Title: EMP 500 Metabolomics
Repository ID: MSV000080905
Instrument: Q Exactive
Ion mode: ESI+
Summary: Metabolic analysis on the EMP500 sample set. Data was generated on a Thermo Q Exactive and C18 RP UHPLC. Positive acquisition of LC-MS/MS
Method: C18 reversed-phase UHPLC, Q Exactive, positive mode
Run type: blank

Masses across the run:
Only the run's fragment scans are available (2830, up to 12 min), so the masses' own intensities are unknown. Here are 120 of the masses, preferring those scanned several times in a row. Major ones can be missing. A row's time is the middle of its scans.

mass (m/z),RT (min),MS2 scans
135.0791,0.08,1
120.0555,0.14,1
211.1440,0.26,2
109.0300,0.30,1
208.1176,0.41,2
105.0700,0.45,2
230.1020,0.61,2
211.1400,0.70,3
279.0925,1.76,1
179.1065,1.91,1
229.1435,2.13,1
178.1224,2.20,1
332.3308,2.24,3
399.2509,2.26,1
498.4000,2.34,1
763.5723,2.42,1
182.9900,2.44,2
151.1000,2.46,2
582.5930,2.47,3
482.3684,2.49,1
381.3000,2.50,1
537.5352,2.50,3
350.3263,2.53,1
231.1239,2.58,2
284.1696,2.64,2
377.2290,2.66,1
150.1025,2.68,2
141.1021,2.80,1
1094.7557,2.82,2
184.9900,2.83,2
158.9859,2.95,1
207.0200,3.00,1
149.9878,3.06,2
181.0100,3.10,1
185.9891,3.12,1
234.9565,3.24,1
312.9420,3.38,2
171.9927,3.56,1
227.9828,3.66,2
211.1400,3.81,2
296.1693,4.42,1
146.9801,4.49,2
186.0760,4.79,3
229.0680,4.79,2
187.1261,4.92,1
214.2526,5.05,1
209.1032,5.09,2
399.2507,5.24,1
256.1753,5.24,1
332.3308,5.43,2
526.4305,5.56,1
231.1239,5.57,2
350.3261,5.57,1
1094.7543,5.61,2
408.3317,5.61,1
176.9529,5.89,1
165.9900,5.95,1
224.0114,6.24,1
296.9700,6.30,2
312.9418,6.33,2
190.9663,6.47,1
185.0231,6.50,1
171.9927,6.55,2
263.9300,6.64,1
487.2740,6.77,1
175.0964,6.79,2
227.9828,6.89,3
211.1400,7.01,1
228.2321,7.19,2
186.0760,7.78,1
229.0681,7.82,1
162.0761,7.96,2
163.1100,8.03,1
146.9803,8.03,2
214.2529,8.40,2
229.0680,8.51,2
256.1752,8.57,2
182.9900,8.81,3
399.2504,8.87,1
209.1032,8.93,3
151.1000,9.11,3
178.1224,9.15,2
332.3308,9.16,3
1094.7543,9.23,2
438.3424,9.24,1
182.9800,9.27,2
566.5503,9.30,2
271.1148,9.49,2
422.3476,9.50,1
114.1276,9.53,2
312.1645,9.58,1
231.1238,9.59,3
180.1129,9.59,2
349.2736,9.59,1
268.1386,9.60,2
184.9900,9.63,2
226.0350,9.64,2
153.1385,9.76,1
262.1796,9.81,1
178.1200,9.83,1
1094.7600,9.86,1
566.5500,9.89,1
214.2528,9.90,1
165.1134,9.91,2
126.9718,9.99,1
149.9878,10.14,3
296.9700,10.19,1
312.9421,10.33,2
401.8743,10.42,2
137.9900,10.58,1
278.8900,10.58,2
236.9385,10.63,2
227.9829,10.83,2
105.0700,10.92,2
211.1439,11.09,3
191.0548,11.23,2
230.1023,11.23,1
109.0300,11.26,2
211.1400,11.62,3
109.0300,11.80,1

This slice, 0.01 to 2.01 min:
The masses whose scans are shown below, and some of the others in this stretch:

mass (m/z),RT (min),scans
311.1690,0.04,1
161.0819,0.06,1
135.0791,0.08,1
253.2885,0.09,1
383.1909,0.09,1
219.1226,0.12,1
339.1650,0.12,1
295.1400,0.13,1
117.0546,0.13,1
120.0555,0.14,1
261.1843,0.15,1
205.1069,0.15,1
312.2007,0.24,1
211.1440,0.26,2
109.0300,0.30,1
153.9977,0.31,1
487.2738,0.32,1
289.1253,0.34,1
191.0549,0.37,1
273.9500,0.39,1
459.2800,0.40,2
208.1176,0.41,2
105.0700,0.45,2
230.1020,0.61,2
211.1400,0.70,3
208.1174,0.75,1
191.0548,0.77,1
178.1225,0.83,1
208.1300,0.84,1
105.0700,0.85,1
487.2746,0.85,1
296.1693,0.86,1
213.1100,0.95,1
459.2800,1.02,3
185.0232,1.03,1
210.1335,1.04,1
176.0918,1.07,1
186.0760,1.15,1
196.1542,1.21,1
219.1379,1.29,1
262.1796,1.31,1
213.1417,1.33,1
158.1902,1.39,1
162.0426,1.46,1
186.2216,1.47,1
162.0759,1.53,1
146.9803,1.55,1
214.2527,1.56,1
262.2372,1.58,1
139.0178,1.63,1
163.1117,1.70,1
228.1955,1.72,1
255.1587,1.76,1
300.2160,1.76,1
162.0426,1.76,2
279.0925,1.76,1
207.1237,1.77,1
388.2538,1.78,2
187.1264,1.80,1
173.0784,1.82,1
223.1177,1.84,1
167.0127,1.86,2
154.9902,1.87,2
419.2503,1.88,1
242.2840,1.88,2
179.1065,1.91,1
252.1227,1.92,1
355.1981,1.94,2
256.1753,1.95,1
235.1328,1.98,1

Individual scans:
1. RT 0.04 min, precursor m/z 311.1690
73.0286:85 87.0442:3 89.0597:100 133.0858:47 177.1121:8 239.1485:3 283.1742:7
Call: Likely O=COCCOCCOCCOCCOCCOCCO (C13H26O8, [M+H]+). Likely class: Carboxylic acids and derivatives.
Possible structures for C13H26O8 [M+H]+ (probability): O=COCCOCCOCCOCCOCCOCCO (71%) | O=C(O)CCOCCOCCOCCOCCOCCO (3%) | none of these (26%)
Fragment ions: 283.1742 C12H27O7+ loss of CO | 177.1121 C8H17O4+ loss of C5H10O4 | 133.0858 C6H13O3+ loss of C7H14O5 | 89.0597 C4H9O2+ | 73.0286 C3H5O2+

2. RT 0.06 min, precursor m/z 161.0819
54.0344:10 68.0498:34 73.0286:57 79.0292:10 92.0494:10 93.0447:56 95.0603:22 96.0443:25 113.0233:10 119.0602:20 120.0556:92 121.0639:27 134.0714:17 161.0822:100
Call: The ion is C8H9N4+.
Fragment ions: 161.0822 precursor | 134.0714 C7H8N3+ loss of HCN | 121.0639 C6H7N3+• | 120.0556 C6H6N3+ loss of C2H3N | 119.0602 C7H7N2+ loss of CH2N2 | 95.0603 C5H7N2+ loss of C3H2N2 | 93.0447 C5H5N2+ loss of C3H4N2 | 92.0494 C6H6N+ loss of C2H3N3 | 79.0292 C4H3N2+ loss of C4H6N2 | 68.0498 C4H6N+ loss of C4H3N3 | 54.0344 C3H4N+ loss of C5H5N3

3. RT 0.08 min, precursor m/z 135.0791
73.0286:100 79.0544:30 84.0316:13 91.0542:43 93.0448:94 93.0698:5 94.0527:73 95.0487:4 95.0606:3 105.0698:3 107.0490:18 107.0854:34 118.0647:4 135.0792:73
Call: Losses from the precursor: CO to 107.0854, C2H4 to 107.0490. Fragments with one fitting formula: 107.0854 C8H11+, 107.0490 C7H7O+, 93.0698 C7H9+, 93.0448 C5H5N2+, 91.0542 C7H7+, 79.0544 C6H7+. Often a marker: 91.0542 (benzyl or tropylium); isomers are possible.

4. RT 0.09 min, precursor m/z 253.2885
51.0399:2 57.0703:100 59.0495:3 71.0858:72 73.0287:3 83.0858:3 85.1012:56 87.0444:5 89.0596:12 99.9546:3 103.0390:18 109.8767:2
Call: The ion is C18H37+.
Fragment ions: 85.1012 C6H13+ loss of C12H24 | 71.0858 C5H11+ loss of C13H26 | 57.0703 C4H9+ loss of C14H28

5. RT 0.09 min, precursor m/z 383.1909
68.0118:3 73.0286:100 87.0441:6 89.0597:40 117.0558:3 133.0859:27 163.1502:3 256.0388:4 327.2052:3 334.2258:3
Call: Tentative composition C16H31O10+.
Possible structures for C16H30O10 [M+H]+ (probability): O=C(O)CCOCCOCCOCCOCCOCCOCCC(=O)O (11%) | O=COCCOCCOCCOCCOCCOCCOCCOC=O (in silico) (5%) | none of these (84%)
Fragment ions: 133.0859 C6H13O3+ | 89.0597 C4H9O2+ | 87.0441 C4H7O2+ | 73.0286 C3H5O2+

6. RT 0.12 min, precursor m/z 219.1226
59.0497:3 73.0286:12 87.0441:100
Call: C10H19O5+; most likely C10H18O5 as [M+H]+. No structure assigned.
Fragment ions: 87.0441 C4H7O2+ loss of C6H12O3 | 73.0286 C3H5O2+ loss of C7H14O3

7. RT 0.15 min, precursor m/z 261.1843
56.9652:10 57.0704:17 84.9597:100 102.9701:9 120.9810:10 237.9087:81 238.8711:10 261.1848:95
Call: Tentative composition C17H25O2+. The call may need more than this one scan.

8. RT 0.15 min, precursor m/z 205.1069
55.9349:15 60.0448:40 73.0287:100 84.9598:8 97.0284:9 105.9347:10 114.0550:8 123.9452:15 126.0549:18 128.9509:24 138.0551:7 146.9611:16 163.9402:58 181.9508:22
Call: Tentative composition C9H17O5+. This ion alone may not settle the call. Some main peaks are unassigned, so the spectrum may be mixed.

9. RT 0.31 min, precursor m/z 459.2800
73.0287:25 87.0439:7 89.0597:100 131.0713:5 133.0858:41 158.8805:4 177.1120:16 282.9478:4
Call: [M+H]+ of C20H42O11: decaethylene glycol, OCCOCCOCCOCCOCCOCCOCCOCCOCCOCCO. Likely class: Organooxygen compounds.
Possible structures for C20H42O11 [M+H]+ (probability): decaethylene glycol, OCCOCCOCCOCCOCCOCCOCCOCCOCCOCCO (92%) | none of these (8%)
Fragment ions: 177.1120 C8H17O4+ | 133.0858 C6H13O3+ | 89.0597 C4H9O2+ | 87.0439 C4H7O2+ | 73.0287 C3H5O2+

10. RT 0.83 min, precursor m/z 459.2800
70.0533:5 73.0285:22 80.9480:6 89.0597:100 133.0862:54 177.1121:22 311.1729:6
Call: [M+H]+ of C20H42O11: decaethylene glycol, OCCOCCOCCOCCOCCOCCOCCOCCOCCOCCO. Likely class: Organooxygen compounds.
Possible structures for C20H42O11 [M+H]+ (probability): decaethylene glycol, OCCOCCOCCOCCOCCOCCOCCOCCOCCOCCO (91%) | none of these (9%)
Fragment ions: 177.1121 C8H17O4+ | 133.0862 C6H13O3+ | 89.0597 C4H9O2+ | 73.0285 C3H5O2+

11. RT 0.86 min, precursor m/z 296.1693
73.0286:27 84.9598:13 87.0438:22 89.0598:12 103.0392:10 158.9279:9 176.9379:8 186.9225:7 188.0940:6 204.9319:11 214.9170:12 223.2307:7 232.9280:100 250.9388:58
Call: Tentative composition C12H26NO7+. Some main peaks are unassigned, so the spectrum may be mixed.

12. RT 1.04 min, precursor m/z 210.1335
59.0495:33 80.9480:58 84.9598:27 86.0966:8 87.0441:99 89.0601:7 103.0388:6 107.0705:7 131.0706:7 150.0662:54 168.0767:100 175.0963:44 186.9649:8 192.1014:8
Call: C8H20NO5+; most likely C8H16O5 as [M+NH4]+. No structure assigned. Some main peaks are unassigned, so the spectrum may be mixed.

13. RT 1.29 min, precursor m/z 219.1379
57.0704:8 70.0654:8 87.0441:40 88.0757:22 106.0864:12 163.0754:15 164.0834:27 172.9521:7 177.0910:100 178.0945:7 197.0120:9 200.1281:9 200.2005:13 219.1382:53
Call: Tentative composition C14H19O2+.
Possible structures for C14H18O2 [M+H]+ (probability): 2,2,7,7-tetramethyl-3,6-dihydrofuro[3,2-g][1]benzofuran, CC1(C)Cc2ccc3c(c2O1)OC(C)(C)C3 (10%) | none of these (90%)
Fragment ions: 219.1382 precursor | 177.0910 C11H13O2+ loss of C3H6 | 164.0834 C10H12O2+• | 163.0754 C10H11O2+ loss of C4H8 | 87.0441 C4H7O2+ loss of C10H12 | 57.0704 C4H9+ loss of C10H10O2

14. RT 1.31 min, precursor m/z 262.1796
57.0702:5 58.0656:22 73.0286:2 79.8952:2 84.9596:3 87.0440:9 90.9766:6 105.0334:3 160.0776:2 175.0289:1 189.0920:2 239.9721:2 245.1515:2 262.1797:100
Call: Tentative composition C16H24NO2+.
Fragment ions: 262.1797 precursor | 105.0334 C7H5O+ loss of C9H19NO | 87.0440 C4H7O2+ loss of C12H17N | 73.0286 C3H5O2+ loss of C13H19N | 58.0656 C3H8N+ | 57.0702 C4H9+

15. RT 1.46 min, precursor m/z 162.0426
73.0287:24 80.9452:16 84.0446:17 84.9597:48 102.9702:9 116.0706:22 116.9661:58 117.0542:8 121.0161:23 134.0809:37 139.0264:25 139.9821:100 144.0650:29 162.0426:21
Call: Fragments with one fitting formula: 84.0446 C4H6NO+. Often a marker: 84.0446 (glutamate or glutamine fragment); isomers are possible.

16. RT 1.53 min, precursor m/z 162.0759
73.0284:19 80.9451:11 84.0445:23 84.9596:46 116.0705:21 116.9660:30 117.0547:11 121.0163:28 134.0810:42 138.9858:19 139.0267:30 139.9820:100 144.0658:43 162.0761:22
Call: The ion is C6H12NO4+. A better scan would help confirm this.

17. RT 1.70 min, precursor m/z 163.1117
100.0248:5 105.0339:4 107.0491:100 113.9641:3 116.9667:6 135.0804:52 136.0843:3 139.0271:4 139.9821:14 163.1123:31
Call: The ion is C11H15O+. A better scan would help confirm this.
Fragment ions: 163.1123 precursor | 135.0804 C9H11O+ loss of C2H4 | 107.0491 C7H7O+ loss of C4H8

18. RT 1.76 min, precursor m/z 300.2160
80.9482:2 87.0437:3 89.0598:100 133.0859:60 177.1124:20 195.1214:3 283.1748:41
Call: Tentative composition C16H30NO4+. The call may need more than this one scan.

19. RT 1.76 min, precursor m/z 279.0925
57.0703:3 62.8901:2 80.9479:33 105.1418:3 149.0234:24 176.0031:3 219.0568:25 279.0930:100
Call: The ion is C18H16OP+.

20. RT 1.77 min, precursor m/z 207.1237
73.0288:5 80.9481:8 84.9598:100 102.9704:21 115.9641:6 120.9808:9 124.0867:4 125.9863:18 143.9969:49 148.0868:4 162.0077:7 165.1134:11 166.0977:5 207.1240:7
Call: Tentative composition C10H15N4O+. This ion alone may not settle the call. Some main peaks are unassigned, so the spectrum may be mixed.

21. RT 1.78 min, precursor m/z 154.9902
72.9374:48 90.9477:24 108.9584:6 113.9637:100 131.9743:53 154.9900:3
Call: Likely inorganic or metal-containing ion.

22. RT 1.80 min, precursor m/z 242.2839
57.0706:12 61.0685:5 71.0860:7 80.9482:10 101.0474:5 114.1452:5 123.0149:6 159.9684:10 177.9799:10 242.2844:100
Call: The ion is C16H36N+.

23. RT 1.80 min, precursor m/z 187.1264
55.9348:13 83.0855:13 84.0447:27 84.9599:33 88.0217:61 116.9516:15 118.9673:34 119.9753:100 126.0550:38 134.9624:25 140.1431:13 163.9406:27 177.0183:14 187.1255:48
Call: Likely inorganic or metal-containing ion.

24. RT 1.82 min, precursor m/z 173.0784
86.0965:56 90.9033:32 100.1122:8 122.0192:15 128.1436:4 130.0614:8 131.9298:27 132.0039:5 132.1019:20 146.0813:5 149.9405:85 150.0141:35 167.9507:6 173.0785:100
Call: No annotation.

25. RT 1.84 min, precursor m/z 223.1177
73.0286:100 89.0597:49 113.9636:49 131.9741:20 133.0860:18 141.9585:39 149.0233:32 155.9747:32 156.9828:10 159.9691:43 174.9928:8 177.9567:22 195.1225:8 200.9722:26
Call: Likely 2-[2-[2-(2-hydroxyethoxy)ethoxy]ethoxy]ethyl formate, O=COCCOCCOCCOCCO (C9H18O6, [M+H]+). Some main peaks are unassigned, so the spectrum may be mixed.

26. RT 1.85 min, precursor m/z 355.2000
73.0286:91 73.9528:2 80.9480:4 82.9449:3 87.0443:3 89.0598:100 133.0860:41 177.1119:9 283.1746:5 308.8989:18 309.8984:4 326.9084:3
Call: Fragments with one fitting formula: 133.0860 C6H13O3+, 89.0598 C4H9O2+, 73.0286 C3H5O2+. Often a marker: 133.0860 (polyethylene glycol unit), 89.0598 (polyethylene glycol unit); isomers are possible. Candidate ion formulas, none certain: C17H33NaO4P+, score 0.23.

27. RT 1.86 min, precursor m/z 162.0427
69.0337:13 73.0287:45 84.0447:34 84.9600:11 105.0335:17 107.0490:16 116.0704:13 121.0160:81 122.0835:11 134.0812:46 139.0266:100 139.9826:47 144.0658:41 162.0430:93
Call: Tentative composition C6H9KN3+. This ion alone may not settle the call.

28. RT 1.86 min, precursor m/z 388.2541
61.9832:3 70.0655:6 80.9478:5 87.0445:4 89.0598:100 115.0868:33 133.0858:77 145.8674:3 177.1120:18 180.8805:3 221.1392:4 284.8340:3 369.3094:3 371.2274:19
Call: [M+NH4]+ of C16H34O9; probably Octaethylene glycol, OCCOCCOCCOCCOCCOCCOCCOCCO or a near isomer. Likely class: Organooxygen compounds.
Possible structures for C16H34O9 [M+NH4]+ (probability): Octaethylene glycol, OCCOCCOCCOCCOCCOCCOCCOCCO (44%) | none of these (56%)
Fragment ions: 371.2274 C16H35O9+ loss of NH3 | 177.1120 C8H17O4+ | 133.0858 C6H13O3+ | 89.0598 C4H9O2+ | 87.0445 C4H7O2+

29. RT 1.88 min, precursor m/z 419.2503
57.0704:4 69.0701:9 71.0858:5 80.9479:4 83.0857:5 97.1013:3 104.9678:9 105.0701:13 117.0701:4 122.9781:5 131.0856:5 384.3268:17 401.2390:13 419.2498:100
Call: Fragments with one fitting formula: 131.0856 C10H11+, 117.0701 C9H9+, 105.0701 C8H9+, 97.1013 C7H13+, 83.0857 C6H11+, 71.0858 C5H11+, 69.0701 C5H9+, 57.0704 C4H9+.

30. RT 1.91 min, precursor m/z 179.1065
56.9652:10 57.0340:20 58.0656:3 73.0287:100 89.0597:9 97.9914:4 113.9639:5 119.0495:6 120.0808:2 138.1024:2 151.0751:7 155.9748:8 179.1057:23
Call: C11H15O2+; most likely C11H14O2 as [M+H]+. No structure assigned.
Fragment ions: 179.1057 precursor | 151.0751 C9H11O2+ loss of C2H4 | 119.0495 C8H7O+ loss of C3H8O | 73.0287 C3H5O2+ loss of C8H10 | 57.0340 C3H5O+ loss of C8H10O

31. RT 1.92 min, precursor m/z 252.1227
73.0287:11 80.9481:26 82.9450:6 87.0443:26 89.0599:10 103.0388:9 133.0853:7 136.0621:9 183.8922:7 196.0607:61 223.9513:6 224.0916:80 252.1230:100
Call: [M+H]+ of C13H17NO4; a weak lead is CCOC(=O)c1cc(C(=O)OCC)c(C)nc1C or something close to it. Likely class: Pyridines and derivatives.
Possible structures (probability): CCOC(=O)c1cc(C(=O)OCC)c(C)nc1C as [M+H]+ (45%) | diethyl 1-ethylpyridin-1-ium-3,5-dicarboxylate, CCOC(=O)c1cc(C(=O)OCC)c[n+](CC)c1 as [M]+ (6%) | none of these (49%)
Fragment ions: 252.1230 precursor | 224.0916 C11H14NO4+ loss of C2H4 | 196.0607 C9H10NO4+ loss of C4H8 | 133.0853 C6H13O3+ loss of C7H5NO | 103.0388 C4H7O3+ loss of C9H11NO | 89.0599 C4H9O2+ loss of C9H9NO2 | 87.0443 C4H7O2+ loss of C9H11NO2 | 73.0287 C3H5O2+ loss of C10H13NO2

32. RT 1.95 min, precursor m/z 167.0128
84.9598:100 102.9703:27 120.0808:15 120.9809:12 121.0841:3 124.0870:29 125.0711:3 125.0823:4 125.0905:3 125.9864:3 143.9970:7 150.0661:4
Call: Probably not a sample metabolite as such: calcium adduct ion, CaC5H7N2O2+.

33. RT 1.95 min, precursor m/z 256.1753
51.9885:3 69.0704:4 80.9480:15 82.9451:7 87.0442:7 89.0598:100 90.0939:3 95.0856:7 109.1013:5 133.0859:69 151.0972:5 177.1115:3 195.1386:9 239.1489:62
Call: [M+NH4]+ of C10H22O6; probably pentaethylene glycol, OCCOCCOCCOCCOCCO or a near isomer. Likely class: Organooxygen compounds.
Possible structures for C10H22O6 [M+NH4]+ (probability): pentaethylene glycol, OCCOCCOCCOCCOCCO (45%) | none of these (55%)
Fragment ions: 239.1489 C10H23O6+ loss of NH3 | 151.0972 C6H15O4+ loss of C4H11NO2 | 133.0859 C6H13O3+ | 109.1013 C8H13+ | 95.0856 C7H11+ | 89.0598 C4H9O2+ | 87.0442 C4H7O2+

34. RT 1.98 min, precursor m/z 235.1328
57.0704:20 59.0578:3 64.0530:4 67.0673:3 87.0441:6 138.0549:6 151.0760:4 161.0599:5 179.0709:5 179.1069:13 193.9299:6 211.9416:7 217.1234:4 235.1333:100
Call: The ion is C14H19O3+.
Fragment ions: 235.1333 precursor | 179.1069 C11H15O2+ loss of C3H4O | 179.0709 C10H11O3+ loss of C4H8 | 161.0599 C10H9O2+ loss of C4H10O | 151.0760 C9H11O2+ loss of C5H8O | 87.0441 C4H7O2+ loss of C10H12O | 57.0704 C4H9+ loss of C10H10O3

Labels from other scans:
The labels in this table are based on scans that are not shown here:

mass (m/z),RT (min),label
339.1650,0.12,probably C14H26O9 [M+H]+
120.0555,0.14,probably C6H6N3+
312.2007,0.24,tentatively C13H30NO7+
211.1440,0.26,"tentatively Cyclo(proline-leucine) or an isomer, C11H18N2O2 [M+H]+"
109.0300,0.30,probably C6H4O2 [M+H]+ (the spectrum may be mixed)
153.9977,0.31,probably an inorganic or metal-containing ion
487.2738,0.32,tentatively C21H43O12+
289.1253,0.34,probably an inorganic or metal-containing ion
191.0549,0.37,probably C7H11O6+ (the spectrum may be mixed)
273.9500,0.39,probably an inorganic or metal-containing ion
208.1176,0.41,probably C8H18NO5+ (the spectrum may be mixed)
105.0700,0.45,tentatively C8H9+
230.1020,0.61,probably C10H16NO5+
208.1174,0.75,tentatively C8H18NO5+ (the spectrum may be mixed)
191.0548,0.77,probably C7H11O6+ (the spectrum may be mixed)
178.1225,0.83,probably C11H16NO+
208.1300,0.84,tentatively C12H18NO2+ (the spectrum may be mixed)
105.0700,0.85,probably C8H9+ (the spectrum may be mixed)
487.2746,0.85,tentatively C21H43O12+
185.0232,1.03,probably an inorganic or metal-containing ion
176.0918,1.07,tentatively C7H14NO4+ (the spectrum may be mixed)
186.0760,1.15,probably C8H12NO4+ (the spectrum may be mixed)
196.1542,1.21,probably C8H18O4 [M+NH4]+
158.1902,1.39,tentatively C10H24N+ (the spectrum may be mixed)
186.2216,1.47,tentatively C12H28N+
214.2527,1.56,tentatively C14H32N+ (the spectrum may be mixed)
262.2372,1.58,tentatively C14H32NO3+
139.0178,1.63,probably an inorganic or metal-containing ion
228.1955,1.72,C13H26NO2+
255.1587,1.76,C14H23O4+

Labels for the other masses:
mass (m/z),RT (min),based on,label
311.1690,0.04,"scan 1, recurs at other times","likely O=COCCOCCOCCOCCOCCOCCO, C13H26O8 [M+H]+, usually a lab contaminant (perhaps background, or a peak's tail)"
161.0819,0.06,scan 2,C8H9N4+
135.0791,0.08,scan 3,unknown
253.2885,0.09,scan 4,C18H37+
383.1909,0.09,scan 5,tentatively C16H31O10+
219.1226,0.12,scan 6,probably C10H18O5 [M+H]+
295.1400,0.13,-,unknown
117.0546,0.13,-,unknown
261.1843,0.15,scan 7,tentatively C17H25O2+
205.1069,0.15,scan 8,tentatively C9H17O5+ (the spectrum may be mixed)
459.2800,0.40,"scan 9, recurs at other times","decaethylene glycol, C20H42O11 [M+H]+, usually a lab contaminant (perhaps background, or a peak's tail)"
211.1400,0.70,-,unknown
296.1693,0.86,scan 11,tentatively C12H26NO7+ (the spectrum may be mixed)
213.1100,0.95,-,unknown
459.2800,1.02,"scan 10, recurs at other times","decaethylene glycol, C20H42O11 [M+H]+, usually a lab contaminant (perhaps background, or a peak's tail)"
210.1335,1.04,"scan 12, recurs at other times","probably C8H16O5 [M+NH4]+ (the spectrum may be mixed) (perhaps background, or a peak's tail)"
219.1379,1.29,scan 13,tentatively C14H19O2+
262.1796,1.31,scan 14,tentatively C16H24NO2+
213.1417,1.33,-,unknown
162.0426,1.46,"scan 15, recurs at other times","unknown (perhaps background, or a peak's tail)"
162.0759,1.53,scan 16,probably C6H12NO4+
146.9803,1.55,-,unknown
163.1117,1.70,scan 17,probably C11H15O+
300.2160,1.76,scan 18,tentatively C16H30NO4+
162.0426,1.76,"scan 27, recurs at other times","tentatively C6H9KN3+ (perhaps background, or a peak's tail)"
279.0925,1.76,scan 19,probably C18H16OP+
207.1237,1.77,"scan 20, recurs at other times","tentatively C10H15N4O+ (the spectrum may be mixed) (perhaps background, or a peak's tail)"
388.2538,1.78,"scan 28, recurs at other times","likely Octaethylene glycol or an isomer, C16H34O9 [M+NH4]+, usually a lab contaminant (perhaps background, or a peak's tail)"
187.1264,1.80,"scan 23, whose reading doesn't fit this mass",unknown
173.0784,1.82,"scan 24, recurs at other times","unknown (perhaps background, or a peak's tail)"
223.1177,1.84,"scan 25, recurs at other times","likely 2-[2-[2-(2-hydroxyethoxy)ethoxy]ethoxy]ethyl formate, C9H18O6 [M+H]+ (the spectrum may be mixed), usually a lab contaminant (perhaps background, or a peak's tail)"
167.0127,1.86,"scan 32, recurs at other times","probably a calcium adduct ion (perhaps background, or a peak's tail)"
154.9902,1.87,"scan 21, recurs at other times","probably an inorganic or metal-containing ion (perhaps background, or a peak's tail)"
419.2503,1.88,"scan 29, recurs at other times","unknown (perhaps background, or a peak's tail)"
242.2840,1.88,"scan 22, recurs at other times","probably C16H36N+ (perhaps background, or a peak's tail)"
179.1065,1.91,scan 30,probably C11H14O2 [M+H]+
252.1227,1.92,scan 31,"tentatively CCOC(=O)c1cc(C(=O)OCC)c(C)nc1C or an isomer, C13H17NO4 [M+H]+"
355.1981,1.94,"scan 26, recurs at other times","unknown (perhaps background, or a peak's tail)"
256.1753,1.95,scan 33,"likely pentaethylene glycol or an isomer, C10H22O6 [M+NH4]+, usually a lab contaminant"
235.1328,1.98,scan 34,C14H19O3+